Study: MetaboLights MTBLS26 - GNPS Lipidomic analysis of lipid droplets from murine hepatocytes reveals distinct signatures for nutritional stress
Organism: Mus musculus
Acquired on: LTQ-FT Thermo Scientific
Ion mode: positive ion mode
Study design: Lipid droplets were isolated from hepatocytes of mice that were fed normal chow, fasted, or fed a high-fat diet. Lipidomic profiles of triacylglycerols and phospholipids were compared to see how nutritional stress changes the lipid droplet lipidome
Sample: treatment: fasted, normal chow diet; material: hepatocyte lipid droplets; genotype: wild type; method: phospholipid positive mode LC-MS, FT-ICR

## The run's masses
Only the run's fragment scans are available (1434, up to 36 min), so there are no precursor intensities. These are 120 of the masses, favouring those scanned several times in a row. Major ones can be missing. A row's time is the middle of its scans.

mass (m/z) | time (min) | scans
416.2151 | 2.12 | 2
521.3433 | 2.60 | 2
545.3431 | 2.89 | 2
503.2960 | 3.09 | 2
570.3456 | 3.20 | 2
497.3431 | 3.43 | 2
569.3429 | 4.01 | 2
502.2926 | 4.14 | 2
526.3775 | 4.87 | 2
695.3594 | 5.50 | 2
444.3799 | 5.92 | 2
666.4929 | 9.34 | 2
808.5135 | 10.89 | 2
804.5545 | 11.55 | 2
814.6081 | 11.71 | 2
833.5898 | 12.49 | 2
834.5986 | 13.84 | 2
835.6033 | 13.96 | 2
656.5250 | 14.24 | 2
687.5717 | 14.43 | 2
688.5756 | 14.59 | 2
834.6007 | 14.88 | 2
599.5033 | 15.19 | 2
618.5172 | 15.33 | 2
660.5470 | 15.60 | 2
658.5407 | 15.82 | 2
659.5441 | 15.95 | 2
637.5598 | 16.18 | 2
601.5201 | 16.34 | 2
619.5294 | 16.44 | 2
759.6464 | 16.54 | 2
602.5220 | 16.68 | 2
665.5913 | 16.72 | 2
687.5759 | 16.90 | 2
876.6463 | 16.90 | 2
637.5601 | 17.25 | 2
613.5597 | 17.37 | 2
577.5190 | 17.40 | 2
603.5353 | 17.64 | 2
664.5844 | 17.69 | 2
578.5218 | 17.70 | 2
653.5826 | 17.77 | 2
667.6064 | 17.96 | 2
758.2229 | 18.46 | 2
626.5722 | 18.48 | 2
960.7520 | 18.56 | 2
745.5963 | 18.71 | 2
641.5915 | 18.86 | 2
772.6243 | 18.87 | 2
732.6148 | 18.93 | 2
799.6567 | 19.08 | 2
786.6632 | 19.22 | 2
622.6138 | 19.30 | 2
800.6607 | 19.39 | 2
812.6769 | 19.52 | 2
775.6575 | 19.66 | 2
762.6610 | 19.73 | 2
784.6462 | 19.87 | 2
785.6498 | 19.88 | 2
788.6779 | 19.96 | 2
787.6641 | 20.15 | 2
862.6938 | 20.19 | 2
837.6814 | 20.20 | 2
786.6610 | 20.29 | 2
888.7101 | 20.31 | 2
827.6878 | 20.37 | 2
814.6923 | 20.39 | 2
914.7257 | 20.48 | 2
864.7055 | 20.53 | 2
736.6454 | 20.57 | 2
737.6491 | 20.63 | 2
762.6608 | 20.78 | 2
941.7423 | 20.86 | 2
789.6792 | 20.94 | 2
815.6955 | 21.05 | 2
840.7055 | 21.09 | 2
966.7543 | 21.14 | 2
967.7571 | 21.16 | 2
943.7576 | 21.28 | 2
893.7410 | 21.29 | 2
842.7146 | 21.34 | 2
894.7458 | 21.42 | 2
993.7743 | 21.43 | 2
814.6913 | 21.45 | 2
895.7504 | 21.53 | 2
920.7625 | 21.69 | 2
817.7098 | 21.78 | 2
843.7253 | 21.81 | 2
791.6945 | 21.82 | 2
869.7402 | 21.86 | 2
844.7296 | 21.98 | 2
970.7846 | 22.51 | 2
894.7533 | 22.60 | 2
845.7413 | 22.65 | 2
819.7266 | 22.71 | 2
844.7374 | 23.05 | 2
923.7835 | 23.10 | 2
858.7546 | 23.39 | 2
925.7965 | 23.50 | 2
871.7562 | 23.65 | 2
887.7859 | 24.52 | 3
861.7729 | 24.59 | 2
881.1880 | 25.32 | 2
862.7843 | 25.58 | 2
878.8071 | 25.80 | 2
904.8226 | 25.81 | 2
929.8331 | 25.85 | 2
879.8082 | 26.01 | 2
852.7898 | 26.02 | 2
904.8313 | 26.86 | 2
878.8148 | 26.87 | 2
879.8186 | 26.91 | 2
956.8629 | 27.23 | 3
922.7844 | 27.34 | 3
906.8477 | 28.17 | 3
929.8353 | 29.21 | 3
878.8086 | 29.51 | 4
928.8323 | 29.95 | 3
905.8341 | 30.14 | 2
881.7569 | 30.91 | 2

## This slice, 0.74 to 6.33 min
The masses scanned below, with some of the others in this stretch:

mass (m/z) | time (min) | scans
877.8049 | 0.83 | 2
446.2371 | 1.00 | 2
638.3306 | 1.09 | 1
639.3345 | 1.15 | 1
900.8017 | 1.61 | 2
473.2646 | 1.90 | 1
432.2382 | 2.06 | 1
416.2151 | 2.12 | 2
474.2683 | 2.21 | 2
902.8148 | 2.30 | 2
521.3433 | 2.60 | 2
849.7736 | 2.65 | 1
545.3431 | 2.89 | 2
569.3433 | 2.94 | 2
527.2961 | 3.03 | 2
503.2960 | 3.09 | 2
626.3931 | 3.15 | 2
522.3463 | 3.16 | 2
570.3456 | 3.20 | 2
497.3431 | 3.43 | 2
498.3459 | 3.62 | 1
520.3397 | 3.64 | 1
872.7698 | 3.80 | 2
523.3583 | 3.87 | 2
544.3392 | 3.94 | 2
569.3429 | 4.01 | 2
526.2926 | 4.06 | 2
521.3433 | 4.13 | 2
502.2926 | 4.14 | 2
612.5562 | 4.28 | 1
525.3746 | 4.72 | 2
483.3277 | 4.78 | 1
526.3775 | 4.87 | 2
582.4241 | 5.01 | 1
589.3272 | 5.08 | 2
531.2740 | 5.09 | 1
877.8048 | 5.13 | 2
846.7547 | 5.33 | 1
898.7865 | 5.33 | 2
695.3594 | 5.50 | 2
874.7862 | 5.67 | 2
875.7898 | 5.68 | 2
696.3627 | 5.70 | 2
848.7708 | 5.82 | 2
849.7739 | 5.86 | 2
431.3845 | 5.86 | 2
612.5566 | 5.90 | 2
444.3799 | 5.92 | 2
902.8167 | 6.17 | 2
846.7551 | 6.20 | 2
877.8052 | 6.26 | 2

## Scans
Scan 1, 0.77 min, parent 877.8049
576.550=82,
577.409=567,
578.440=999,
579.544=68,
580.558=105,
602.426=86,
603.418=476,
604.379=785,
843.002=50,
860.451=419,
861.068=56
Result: Best ion formula, uncertain: C55H106NO6+. What was isolated is the M+1 isotope of that ion.

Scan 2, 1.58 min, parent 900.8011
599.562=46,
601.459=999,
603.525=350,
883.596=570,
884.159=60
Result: Best ion formula, uncertain: C57H106NO6+. Some main peaks are unassigned, so the spectrum may be mixed.

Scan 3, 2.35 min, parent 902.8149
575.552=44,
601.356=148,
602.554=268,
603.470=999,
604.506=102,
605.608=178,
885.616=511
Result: Ion formula C57H108NO6+; adduct and structure open. Some main peaks are unassigned, so the spectrum may be mixed.

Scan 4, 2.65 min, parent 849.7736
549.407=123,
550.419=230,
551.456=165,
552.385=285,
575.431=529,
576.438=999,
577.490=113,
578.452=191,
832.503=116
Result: Best ion formula, uncertain: C53H102NO6+. What was isolated is the M+1 isotope of that ion.

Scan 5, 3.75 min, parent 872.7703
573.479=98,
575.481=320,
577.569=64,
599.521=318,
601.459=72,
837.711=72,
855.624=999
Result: Best ion formula, uncertain: C55H102NO6+. Some main peaks are unassigned, so the spectrum may be mixed.

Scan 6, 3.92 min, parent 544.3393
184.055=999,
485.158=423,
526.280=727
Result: Best ion formula, uncertain: C28H51NO7P+. This scan alone may not settle the call. Some main peaks are unassigned, so the spectrum may be mixed.

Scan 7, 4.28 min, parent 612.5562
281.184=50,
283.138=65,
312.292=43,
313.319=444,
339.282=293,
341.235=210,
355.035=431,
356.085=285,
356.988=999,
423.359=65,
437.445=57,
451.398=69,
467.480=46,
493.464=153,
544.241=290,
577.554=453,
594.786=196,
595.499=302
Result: Best ion formula, uncertain: C37H74NO5+. Some main peaks are unassigned, so the spectrum may be mixed.

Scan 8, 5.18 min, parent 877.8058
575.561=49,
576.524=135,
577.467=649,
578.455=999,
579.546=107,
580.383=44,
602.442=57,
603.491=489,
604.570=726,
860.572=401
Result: Best ion formula, uncertain: C55H106NO6+. What was isolated is the M+1 isotope of that ion.

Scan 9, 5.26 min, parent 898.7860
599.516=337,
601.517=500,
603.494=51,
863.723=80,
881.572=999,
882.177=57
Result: Ion formula C57H104NO6+; adduct and structure open. Some main peaks are unassigned, so the spectrum may be mixed.

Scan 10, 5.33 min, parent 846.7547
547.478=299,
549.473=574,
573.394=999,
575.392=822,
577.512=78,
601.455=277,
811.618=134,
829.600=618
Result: Best ion formula, uncertain: C53H100NO6+. Some main peaks are unassigned, so the spectrum may be mixed.

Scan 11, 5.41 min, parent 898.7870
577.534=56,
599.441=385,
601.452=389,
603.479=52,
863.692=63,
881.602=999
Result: Ion formula C57H104NO6+; adduct and structure open. This scan alone may not settle the call. Some main peaks are unassigned, so the spectrum may be mixed.

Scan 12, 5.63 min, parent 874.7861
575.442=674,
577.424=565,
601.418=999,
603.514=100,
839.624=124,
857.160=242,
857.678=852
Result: Best ion formula, uncertain: C55H104NO6+. This scan alone may not settle the call. Some main peaks are unassigned, so the spectrum may be mixed.

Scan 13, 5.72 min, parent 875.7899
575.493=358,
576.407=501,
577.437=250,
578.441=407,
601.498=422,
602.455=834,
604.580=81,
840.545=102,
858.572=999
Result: Best ion formula, uncertain: C55H104NO6+. What was isolated is the M+1 isotope of that ion.

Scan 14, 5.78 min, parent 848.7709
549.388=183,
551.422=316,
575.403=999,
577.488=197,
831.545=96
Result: Best ion formula, uncertain: C53H102NO6+. This scan alone may not settle the call. Some main peaks are unassigned, so the spectrum may be mixed.

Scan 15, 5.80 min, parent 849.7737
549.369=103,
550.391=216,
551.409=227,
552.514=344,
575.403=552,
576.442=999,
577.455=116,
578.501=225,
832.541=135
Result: Best ion formula, uncertain: C53H102NO6+. What was isolated is the M+1 isotope of that ion.

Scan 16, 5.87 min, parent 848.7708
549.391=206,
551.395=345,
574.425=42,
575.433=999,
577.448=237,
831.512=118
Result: Best ion formula, uncertain: C53H102NO6+. Some main peaks are unassigned, so the spectrum may be mixed.

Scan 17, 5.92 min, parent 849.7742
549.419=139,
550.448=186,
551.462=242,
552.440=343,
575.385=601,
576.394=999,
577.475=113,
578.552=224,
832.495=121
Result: Best ion formula, uncertain: C53H102NO6+. What was isolated is the M+1 isotope of that ion.

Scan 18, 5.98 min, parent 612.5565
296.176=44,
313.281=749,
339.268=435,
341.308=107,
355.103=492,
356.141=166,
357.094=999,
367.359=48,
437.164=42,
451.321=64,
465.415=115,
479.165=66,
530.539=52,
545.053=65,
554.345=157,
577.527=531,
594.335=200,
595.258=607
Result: Best ion formula, uncertain: C37H74NO5+. Some main peaks are unassigned, so the spectrum may be mixed.

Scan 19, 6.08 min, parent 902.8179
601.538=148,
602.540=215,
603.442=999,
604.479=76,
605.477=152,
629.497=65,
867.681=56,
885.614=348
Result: Ion formula C57H108NO6+; adduct and structure open. Some main peaks are unassigned, so the spectrum may be mixed.

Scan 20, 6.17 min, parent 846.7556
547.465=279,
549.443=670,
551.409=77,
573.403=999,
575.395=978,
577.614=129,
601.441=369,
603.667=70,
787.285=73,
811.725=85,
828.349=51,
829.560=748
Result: Best ion formula, uncertain: C53H100NO6+. Some main peaks are unassigned, so the spectrum may be mixed.

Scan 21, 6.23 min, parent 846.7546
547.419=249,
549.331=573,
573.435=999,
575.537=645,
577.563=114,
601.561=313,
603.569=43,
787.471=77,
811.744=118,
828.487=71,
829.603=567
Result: Best ion formula, uncertain: C53H100NO6+. Some main peaks are unassigned, so the spectrum may be mixed.

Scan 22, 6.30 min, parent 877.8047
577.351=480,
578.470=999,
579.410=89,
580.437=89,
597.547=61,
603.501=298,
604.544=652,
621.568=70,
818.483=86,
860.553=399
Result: Best ion formula, uncertain: C55H106NO6+. What was isolated is the M+1 isotope of that ion.

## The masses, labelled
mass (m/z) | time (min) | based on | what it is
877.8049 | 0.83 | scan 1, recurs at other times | perhaps an isotope peak of C55H106NO6+ (perhaps background, or a peak's tail)
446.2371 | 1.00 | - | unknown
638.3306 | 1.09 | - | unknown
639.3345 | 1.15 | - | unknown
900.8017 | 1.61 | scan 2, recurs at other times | tentatively C57H106NO6+ (the spectrum may be mixed) (perhaps background, or a peak's tail)
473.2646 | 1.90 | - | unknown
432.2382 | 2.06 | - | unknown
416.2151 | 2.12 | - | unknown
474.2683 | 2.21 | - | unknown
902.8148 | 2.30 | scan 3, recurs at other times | probably C57H108NO6+ (the spectrum may be mixed) (perhaps background, or a peak's tail)
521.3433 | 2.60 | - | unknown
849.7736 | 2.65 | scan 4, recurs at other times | perhaps an isotope peak of C53H102NO6+ (perhaps background, or a peak's tail)
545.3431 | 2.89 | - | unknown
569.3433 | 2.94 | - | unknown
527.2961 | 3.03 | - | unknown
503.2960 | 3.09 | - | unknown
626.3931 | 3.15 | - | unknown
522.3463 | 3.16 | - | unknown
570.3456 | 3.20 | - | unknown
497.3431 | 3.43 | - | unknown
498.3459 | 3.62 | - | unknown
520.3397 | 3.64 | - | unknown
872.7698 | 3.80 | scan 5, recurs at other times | tentatively C55H102NO6+ (the spectrum may be mixed) (perhaps background, or a peak's tail)
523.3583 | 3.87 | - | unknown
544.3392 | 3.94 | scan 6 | tentatively C28H51NO7P+ (the spectrum may be mixed)
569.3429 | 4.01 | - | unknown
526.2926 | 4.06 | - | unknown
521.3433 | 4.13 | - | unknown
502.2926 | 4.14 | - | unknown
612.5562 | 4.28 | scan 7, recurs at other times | tentatively C37H74NO5+ (the spectrum may be mixed) (perhaps background, or a peak's tail)
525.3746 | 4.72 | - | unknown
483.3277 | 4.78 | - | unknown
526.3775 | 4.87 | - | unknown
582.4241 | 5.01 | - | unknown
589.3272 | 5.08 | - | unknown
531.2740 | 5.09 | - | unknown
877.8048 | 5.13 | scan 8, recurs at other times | perhaps an isotope peak of C55H106NO6+ (perhaps background, or a peak's tail)
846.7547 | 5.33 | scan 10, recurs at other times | tentatively C53H100NO6+ (the spectrum may be mixed) (perhaps background, or a peak's tail)
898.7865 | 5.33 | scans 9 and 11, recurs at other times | probably C57H104NO6+ (the spectrum may be mixed) (perhaps background, or a peak's tail)
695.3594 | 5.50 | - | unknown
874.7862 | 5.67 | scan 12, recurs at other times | tentatively C55H104NO6+ (the spectrum may be mixed) (perhaps background, or a peak's tail)
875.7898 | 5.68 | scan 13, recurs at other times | perhaps an isotope peak of C55H104NO6+ (perhaps background, or a peak's tail)
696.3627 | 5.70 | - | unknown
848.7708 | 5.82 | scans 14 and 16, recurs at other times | tentatively C53H102NO6+ (the spectrum may be mixed) (perhaps background, or a peak's tail)
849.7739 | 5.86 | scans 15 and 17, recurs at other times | perhaps an isotope peak of C53H102NO6+ (perhaps background, or a peak's tail)
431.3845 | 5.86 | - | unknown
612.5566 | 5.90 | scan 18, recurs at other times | tentatively C37H74NO5+ (the spectrum may be mixed) (perhaps background, or a peak's tail)
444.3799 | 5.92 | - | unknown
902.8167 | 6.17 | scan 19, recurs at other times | probably C57H108NO6+ (the spectrum may be mixed) (perhaps background, or a peak's tail)
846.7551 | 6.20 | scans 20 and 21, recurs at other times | tentatively C53H100NO6+ (the spectrum may be mixed) (perhaps background, or a peak's tail)
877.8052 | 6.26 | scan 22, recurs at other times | perhaps an isotope peak of C55H106NO6+ (perhaps background, or a peak's tail)